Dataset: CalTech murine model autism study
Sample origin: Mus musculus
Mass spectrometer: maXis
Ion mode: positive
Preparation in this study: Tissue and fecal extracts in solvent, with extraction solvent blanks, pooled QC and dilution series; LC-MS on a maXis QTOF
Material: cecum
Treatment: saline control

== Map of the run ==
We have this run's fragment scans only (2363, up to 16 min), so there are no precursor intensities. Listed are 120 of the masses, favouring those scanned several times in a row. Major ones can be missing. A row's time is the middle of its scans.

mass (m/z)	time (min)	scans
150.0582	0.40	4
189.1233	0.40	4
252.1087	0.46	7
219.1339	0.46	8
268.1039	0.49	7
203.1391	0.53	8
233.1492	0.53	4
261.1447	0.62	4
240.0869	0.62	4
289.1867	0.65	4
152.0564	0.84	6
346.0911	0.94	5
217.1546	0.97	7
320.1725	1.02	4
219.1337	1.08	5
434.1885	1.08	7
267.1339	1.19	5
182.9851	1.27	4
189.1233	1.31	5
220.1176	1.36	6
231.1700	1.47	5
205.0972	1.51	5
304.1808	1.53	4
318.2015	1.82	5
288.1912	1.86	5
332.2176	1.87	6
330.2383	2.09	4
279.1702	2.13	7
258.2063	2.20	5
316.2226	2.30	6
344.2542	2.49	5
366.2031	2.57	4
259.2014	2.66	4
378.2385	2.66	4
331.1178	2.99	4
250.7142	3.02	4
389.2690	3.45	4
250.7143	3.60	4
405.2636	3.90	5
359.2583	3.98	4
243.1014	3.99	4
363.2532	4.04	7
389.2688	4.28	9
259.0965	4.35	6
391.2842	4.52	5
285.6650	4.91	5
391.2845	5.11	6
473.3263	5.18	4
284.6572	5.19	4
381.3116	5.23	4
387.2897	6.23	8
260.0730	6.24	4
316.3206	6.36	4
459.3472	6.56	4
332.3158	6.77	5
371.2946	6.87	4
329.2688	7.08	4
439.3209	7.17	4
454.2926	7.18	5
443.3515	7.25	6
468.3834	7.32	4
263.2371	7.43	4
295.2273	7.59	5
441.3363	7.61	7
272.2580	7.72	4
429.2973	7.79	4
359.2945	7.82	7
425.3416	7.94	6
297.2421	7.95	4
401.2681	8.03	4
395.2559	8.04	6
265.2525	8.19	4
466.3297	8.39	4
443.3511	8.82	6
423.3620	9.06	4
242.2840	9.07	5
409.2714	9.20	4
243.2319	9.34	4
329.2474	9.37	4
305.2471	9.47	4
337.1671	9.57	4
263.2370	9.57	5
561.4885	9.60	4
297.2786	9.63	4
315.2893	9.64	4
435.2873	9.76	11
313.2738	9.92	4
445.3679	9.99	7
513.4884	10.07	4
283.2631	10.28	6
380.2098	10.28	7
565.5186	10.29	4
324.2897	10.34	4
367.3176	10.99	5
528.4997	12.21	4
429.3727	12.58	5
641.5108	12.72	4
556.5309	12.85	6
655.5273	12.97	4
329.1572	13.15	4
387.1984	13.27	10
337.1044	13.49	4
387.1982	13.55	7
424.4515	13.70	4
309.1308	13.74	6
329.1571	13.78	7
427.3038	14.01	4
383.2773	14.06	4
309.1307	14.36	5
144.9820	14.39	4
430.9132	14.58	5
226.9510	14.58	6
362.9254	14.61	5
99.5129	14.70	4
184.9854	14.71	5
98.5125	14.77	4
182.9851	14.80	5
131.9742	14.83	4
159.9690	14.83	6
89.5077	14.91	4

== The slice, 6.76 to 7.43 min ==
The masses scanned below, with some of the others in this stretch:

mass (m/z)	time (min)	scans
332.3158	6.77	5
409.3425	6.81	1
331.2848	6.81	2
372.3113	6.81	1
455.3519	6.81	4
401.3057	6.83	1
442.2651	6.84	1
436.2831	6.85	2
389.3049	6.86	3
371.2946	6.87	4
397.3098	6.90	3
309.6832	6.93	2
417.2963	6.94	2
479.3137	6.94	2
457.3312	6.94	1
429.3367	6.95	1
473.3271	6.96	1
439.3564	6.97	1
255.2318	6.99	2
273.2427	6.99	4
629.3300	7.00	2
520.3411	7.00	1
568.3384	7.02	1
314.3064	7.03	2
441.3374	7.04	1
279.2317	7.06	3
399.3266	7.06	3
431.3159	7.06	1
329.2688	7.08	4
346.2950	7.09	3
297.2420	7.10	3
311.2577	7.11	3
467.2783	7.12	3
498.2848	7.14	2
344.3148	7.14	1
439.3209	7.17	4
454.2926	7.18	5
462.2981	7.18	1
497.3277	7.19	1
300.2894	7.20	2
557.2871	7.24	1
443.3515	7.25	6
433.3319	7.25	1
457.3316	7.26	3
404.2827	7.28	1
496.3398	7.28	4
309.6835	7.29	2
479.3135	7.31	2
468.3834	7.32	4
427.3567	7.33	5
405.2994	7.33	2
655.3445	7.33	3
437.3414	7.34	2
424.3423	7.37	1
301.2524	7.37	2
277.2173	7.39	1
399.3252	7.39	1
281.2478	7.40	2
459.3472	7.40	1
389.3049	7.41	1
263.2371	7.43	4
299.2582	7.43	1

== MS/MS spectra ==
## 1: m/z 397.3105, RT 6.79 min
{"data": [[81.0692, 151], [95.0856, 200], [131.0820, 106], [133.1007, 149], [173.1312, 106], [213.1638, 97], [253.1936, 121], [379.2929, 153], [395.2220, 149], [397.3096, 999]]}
Ion formula probably C27H41O2+.

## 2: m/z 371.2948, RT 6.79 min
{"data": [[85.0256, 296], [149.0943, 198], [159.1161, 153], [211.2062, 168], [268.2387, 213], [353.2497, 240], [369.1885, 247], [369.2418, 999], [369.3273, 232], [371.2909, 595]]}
By mass alone: 159.1161 C12H15+. No confident formula. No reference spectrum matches.

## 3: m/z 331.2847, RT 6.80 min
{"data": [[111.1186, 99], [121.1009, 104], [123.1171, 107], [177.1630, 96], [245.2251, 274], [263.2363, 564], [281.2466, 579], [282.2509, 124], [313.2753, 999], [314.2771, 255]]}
Ion formula probably C19H39O4+.

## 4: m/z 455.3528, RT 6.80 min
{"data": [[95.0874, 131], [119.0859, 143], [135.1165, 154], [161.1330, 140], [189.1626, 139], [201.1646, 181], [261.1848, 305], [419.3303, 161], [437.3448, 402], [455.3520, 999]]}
Composition C30H47O3+; not identified further. This scan alone may not settle the call.

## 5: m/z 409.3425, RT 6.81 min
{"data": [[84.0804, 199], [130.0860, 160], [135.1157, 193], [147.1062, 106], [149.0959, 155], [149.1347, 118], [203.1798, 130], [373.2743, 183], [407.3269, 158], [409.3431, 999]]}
Ion formula probably C24H45N2O3+.

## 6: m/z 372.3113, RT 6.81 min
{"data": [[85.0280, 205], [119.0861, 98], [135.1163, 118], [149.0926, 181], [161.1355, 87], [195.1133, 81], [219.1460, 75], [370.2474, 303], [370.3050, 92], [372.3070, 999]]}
By mass alone: 135.1163 C10H15+, 85.0280 C4H5O2+. No confident formula. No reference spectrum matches.

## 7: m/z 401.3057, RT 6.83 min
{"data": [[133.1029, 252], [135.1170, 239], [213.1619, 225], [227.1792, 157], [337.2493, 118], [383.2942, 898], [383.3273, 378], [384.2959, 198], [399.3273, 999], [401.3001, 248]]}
Ion formula probably C26H41O3+. This scan alone may not settle the call.

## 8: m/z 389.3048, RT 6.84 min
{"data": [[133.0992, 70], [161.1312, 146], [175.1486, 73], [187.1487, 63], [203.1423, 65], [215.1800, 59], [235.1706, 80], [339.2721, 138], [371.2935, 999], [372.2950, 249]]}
Composition C25H41O3+; not identified further. This scan alone may not settle the call.
Assigned peaks:
- 175.1486: C13H19+
- 187.1487: C14H19+
- 203.1423: C14H19O+
- 215.1800: C16H23+
- 371.2935: C25H39O2+ (H2O lost)
Candidates for C25H42O4 [M+H-H2O]+, with the chance of each:
- 20% Methyl Deoxycholate, COC(=O)CCC(C)C1CCC2C3CCC4CC(O)CCC4(C)C3CC(O)C12C
- 3% COC1CCC2(C)C(CCC3C2CC(O)C2(C)C(C(C)CCC(=O)O)CCC32)C1
- 77% something else

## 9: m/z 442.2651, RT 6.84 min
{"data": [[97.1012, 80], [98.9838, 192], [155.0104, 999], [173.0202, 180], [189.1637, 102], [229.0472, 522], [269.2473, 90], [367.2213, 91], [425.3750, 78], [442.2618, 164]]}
By mass alone: 97.1012 C7H13+. No confident formula. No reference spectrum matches.

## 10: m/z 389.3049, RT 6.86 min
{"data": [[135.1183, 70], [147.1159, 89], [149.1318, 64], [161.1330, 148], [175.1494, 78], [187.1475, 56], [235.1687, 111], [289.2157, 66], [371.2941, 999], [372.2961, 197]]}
Composition C25H41O3+; not identified further.
Assigned peaks:
- 147.1159: C11H15+
- 149.1318: C11H17+
- 161.1330: C12H17+
- 187.1475: C14H19+
- 235.1687: C15H23O2+
- 289.2157: C19H29O2+
- 371.2941: C25H39O2+ (H2O lost)
Candidates for C25H42O4 [M+H-H2O]+, with the chance of each:
- 23% Methyl Deoxycholate, COC(=O)CCC(C)C1CCC2C3CCC4CC(O)CCC4(C)C3CC(O)C12C
- 3% COC1CCC2(C)C(CCC3C2CC(O)C2(C)C(C(C)CCC(=O)O)CCC32)C1
- 74% something else

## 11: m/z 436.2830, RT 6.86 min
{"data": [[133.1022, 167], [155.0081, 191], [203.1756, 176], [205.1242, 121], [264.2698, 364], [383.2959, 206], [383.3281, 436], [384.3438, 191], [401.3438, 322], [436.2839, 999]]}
No confident formula. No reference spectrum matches.

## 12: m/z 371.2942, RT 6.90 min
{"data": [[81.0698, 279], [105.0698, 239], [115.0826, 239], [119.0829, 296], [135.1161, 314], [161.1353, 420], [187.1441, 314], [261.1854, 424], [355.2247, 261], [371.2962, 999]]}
Composition C25H39O2+; not identified further. Much of the strong signal is not assigned to this ion.

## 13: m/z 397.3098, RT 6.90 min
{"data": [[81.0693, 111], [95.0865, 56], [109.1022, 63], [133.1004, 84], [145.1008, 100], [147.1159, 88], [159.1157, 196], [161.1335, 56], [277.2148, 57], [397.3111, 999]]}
Ion formula probably C27H41O2+.

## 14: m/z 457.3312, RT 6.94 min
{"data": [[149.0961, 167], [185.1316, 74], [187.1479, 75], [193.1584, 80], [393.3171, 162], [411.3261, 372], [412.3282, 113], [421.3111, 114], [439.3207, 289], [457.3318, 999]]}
Composition C29H45O4+; not identified further.
Assigned peaks:
- 149.0961: C10H13O+
- 185.1316: C14H17+
- 187.1479: C14H19+
- 193.1584: C13H21O+
- 411.3261: C28H43O2+ (CH2O2 lost)
- 421.3111: C29H41O2+ (2 H2O lost)
- 439.3207: C29H43O3+ (H2O lost)
- 457.3318: C29H45O4+ (precursor)

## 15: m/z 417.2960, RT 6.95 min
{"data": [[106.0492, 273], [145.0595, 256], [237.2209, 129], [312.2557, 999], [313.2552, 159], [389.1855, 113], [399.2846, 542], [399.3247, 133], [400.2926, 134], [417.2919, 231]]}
Composition C21H41N2O6+; not identified further. This scan alone may not settle the call.

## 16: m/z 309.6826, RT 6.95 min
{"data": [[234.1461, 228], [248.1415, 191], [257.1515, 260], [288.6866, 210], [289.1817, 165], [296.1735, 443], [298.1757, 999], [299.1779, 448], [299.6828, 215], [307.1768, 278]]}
No confident formula. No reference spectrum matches.

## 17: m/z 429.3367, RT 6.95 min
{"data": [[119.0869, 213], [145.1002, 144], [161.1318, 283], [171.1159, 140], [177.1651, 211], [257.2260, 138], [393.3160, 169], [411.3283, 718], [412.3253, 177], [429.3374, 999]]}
Mass differences fit 2 H2O to 393.3160. By mass alone: 161.1318 C12H17+. No confident formula. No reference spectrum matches.

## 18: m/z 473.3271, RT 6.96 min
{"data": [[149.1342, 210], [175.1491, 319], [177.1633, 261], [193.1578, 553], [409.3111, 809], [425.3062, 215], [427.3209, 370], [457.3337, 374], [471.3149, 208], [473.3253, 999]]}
Ion formula probably C29H45O5+. This scan alone may not settle the call.

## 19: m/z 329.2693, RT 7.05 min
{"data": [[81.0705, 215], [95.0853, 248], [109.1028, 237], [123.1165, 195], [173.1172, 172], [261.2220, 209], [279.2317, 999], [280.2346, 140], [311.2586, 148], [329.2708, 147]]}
Composition C19H37O4+; not identified further.
Assigned peaks:
- 81.0705: C6H9+
- 95.0853: C7H11+
- 123.1165: C9H15+
- 173.1172: C9H17O3+
- 261.2220: C18H29O+
- 279.2317: C18H31O2+
- 311.2586: C19H35O3+ (H2O lost)
- 329.2708: C19H37O4+ (precursor)

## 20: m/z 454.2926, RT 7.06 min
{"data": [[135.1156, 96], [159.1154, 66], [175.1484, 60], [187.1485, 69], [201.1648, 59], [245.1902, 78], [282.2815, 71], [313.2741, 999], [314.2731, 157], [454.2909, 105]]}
Fragments are those of a lysophosphatidylethanolamine. Mass fits LPE 16:0, C21H44NO7P, as [M+H]+. The spectrum gives chain length, not branching or attachment site.
Assigned peaks:
- 175.1484: C13H19+
- 187.1485: C14H19+
- 245.1902: C17H25O+
- 313.2741: C19H37O3+
- 454.2909: C21H45NO7P+ (precursor)

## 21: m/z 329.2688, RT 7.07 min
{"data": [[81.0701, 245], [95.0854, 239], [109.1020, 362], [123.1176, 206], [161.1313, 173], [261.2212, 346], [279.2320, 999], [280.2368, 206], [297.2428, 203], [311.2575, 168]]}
Composition C19H37O4+; not identified further.
Assigned peaks:
- 81.0701: C6H9+
- 95.0854: C7H11+
- 109.1020: C8H13+
- 123.1176: C9H15+
- 161.1313: C12H17+
- 261.2212: C18H29O+
- 279.2320: C18H31O2+
- 297.2428: C18H33O3+ (CH4O lost)
- 311.2575: C19H35O3+ (H2O lost)

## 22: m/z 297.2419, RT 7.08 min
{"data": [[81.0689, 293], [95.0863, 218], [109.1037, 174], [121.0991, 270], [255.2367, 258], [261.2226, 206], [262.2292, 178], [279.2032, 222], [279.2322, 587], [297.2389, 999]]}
Mass differences fit H2O to 279.2322. No confident formula. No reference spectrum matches.

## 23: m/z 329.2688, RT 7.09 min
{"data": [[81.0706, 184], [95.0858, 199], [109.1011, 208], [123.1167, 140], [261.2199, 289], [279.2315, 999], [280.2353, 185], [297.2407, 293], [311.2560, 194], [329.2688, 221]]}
Composition C19H37O4+; not identified further.
Assigned peaks:
- 81.0706: C6H9+
- 95.0858: C7H11+
- 109.1011: C8H13+
- 123.1167: C9H15+
- 279.2315: C18H31O2+
- 329.2688: C19H37O4+ (precursor)

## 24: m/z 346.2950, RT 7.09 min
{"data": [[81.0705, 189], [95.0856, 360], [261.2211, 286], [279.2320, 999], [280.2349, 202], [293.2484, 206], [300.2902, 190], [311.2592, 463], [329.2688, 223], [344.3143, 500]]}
Ion C19H40NO4+, likely [M+NH4]+ of C19H36O4; structure open.
Assigned peaks:
- 81.0705: C6H9+
- 95.0856: C7H11+
- 261.2211: C18H29O+
- 279.2320: C18H31O2+
- 293.2484: C19H33O2+ (2 H2O + NH3 lost)
- 300.2902: C18H38NO2+ (CH2O2 lost)
- 329.2688: C19H37O4+ (NH3 lost)

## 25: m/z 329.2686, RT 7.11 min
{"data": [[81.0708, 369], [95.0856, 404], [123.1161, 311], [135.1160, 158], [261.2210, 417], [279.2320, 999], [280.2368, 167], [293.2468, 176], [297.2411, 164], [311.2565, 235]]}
Elutes with scan 24, and together they fit one molecule, C19H36O4, as [M+NH4]+ there and [M+H]+ here. So this ion is probably C19H37O4+.
Assigned peaks:
- 81.0708: C6H9+
- 95.0856: C7H11+
- 123.1161: C9H15+
- 135.1160: C10H15+
- 261.2210: C18H29O+
- 279.2320: C18H31O2+
- 293.2468: C19H33O2+ (2 H2O lost)
- 297.2411: C18H33O3+ (CH4O lost)

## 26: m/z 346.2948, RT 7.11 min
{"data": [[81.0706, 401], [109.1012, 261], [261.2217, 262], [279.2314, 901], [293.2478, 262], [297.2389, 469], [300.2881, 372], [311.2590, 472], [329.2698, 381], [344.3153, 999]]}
Composition C19H40NO4+; not identified further.

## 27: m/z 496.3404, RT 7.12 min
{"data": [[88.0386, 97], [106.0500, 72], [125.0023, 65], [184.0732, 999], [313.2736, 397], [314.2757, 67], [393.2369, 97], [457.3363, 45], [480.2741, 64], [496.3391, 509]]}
Composition C24H51NO7P+; not identified further.
Assigned peaks:
- 88.0386: C3H6NO2+
- 106.0500: C3H8NO3+
- 184.0732: C5H15NO4P+
- 313.2736: C19H37O3+
- 496.3391: C24H51NO7P+ (precursor)

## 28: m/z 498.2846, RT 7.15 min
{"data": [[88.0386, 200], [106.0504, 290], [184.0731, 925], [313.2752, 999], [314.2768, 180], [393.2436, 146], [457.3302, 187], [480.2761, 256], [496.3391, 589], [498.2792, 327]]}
Ion formula probably C22H45NO9P+. This scan alone may not settle the call.

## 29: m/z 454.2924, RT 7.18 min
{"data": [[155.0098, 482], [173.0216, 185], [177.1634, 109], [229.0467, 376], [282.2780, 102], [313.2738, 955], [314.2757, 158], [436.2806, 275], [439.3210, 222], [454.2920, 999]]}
[M+H]+ of LPE 16:0, C21H44NO7P (rule-based lipid annotation). Branching and the place of the chain on the backbone are not determined.
Assigned peaks:
- 155.0098: C3H8O5P+
- 173.0216: C3H10O6P+
- 177.1634: C13H21+
- 229.0467: C6H14O7P+
- 282.2780: C18H36NO+
- 313.2738: C19H37O3+
- 436.2806: C21H43NO6P+ (H2O lost)
- 454.2920: C21H45NO7P+ (precursor)

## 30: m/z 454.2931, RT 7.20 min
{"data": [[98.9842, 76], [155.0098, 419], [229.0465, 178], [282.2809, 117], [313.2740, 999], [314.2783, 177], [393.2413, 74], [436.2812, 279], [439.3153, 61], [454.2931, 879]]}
[M+H]+ of LPE 16:0, C21H44NO7P (rule-based lipid annotation). The spectrum gives chain length, not branching or attachment site.
Assigned peaks:
- 98.9842: H4O4P+
- 155.0098: C3H8O5P+
- 229.0465: C6H14O7P+
- 313.2740: C19H37O3+
- 436.2812: C21H43NO6P+ (H2O lost)
- 454.2931: C21H45NO7P+ (precursor)

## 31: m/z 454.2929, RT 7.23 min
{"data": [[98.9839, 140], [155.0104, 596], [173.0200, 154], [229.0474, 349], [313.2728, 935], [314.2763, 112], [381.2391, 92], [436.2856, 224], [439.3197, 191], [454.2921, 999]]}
Lipid: LPE 16:0 (C21H44NO7P, [M+H]+).
Assigned peaks:
- 98.9839: H4O4P+
- 155.0104: C3H8O5P+
- 173.0200: C3H10O6P+
- 229.0474: C6H14O7P+
- 313.2728: C19H37O3+
- 381.2391: C18H38O6P+ (C3H7NO lost)
- 454.2921: C21H45NO7P+ (precursor)

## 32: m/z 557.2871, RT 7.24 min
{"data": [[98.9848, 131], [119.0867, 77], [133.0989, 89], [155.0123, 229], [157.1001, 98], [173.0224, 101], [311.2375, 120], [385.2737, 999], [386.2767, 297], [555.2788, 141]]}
A weak lead: LPG 22:6, C28H45O9P, [M+H]+. This scan alone may not settle the call.
Assigned peaks:
- 98.9848: H4O4P+
- 157.1001: C12H13+
- 311.2375: C22H31O+
- 385.2737: C25H37O3+

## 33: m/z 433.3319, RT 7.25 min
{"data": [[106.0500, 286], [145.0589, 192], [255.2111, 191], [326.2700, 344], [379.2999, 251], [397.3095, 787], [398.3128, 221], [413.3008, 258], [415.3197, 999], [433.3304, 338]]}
Composition C27H45O4+; not identified further.

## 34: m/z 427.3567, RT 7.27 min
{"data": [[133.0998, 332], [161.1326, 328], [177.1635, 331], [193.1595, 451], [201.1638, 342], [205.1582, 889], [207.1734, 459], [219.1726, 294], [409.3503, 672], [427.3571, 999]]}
Composition C29H47O2+; not identified further. Class: Prenol lipids.
Assigned peaks:
- 161.1326: C12H17+
- 177.1635: C13H21+
- 193.1595: C13H21O+
- 201.1638: C15H21+
- 205.1582: C14H21O+
- 207.1734: C14H23O+
- 427.3571: C29H47O2+ (precursor)

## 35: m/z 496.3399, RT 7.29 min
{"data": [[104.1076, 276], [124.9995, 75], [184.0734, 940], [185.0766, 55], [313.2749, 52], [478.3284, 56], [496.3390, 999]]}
lysophosphatidylcholine; LPC 16:0; C24H50NO7P; [M+H]+. The spectrum gives chain length, not branching or attachment site.
Assigned peaks:
- 104.1076: C5H14NO+
- 124.9995: C2H6O4P+
- 184.0734: C5H15NO4P+
- 478.3284: C24H49NO6P+ (H2O lost)
- 496.3390: C24H51NO7P+ (precursor)

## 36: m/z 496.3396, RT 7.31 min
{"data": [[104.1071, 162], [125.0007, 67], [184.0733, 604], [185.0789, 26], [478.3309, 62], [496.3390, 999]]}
Level 3: LPC 16:0 | C24H50NO7P | [M+H]+. Branching and the place of the chain on the backbone are not determined.
Assigned peaks:
- 104.1071: C5H14NO+
- 125.0007: C2H6O4P+
- 184.0733: C5H15NO4P+
- 496.3390: C24H51NO7P+ (precursor)

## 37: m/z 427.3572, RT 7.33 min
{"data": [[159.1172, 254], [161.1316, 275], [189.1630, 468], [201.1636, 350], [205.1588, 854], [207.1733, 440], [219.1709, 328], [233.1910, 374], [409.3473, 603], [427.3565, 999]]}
Composition C29H47O2+; not identified further.
Assigned peaks:
- 159.1172: C12H15+
- 161.1316: C12H17+
- 189.1630: C14H21+
- 201.1636: C15H21+
- 205.1588: C14H21O+
- 207.1733: C14H23O+
- 409.3473: C29H45O+ (H2O lost)
- 427.3565: C29H47O2+ (precursor)

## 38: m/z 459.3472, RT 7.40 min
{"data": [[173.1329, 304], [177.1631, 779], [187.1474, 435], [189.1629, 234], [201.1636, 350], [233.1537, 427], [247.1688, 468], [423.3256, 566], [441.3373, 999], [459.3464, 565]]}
Composition C29H47O4+; not identified further.
Assigned peaks:
- 173.1329: C13H17+
- 177.1631: C13H21+
- 187.1474: C14H19+
- 189.1629: C14H21+
- 201.1636: C15H21+
- 233.1537: C15H21O2+
- 247.1688: C16H23O2+
- 423.3256: C29H43O2+ (2 H2O lost)
- 441.3373: C29H45O3+ (H2O lost)
- 459.3464: C29H47O4+ (precursor)

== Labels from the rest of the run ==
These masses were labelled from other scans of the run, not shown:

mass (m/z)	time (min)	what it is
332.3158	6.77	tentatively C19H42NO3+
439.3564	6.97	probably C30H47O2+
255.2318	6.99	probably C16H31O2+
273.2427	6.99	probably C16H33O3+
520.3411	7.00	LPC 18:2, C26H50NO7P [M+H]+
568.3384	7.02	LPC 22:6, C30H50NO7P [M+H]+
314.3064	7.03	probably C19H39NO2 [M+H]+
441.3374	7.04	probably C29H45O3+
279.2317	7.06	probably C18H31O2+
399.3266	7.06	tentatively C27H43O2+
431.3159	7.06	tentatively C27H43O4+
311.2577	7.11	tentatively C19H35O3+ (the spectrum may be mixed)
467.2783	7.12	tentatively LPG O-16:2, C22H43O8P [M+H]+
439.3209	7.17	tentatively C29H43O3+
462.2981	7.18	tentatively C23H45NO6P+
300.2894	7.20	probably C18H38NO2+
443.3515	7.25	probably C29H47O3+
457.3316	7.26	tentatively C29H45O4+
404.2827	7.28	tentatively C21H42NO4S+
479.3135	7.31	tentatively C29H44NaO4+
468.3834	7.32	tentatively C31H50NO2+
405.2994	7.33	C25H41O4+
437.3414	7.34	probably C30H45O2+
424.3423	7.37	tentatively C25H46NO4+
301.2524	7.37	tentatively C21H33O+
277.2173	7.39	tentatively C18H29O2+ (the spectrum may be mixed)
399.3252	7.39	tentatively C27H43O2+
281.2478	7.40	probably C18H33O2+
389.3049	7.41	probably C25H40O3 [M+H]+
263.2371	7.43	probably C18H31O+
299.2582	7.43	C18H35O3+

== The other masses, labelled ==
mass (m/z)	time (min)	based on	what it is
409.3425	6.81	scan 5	tentatively C24H45N2O3+
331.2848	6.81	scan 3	tentatively C19H39O4+
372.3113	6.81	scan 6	unknown
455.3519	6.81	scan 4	probably C30H47O3+
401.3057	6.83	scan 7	tentatively C26H41O3+
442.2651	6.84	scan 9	unknown
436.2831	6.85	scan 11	unknown
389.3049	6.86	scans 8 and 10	probably C25H41O3+
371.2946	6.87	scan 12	probably C25H39O2+ (the spectrum may be mixed)
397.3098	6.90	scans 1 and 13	tentatively C27H41O2+
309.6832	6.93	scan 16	unknown
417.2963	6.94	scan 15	probably C21H41N2O6+
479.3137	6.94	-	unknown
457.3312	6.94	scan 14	C29H45O4+
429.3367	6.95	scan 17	unknown
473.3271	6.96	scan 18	tentatively C29H45O5+
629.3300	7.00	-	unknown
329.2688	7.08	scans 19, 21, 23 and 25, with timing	probably [M+H]+ of the molecule that gives 346.2950 (C19H36O4)
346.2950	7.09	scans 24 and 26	probably C19H36O4 [M+NH4]+
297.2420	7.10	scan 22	unknown
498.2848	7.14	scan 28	tentatively C22H45NO9P+
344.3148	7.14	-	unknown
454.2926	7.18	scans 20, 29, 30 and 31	LPE 16:0, C21H44NO7P [M+H]+
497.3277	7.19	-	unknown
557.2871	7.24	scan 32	tentatively LPG 22:6, C28H45O9P [M+H]+
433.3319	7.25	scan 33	probably C27H45O4+
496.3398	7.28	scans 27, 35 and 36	LPC 16:0, C24H50NO7P [M+H]+
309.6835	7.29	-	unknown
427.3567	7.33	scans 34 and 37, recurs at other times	C29H47O2+ (perhaps background, or a peak's tail)
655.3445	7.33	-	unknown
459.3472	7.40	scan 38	C29H47O4+

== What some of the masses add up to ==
- At 7.09 min, 2 masses probably come from one molecule, C19H36O4: 346.2950 [M+NH4]+ and 329.2688 [M+H]+.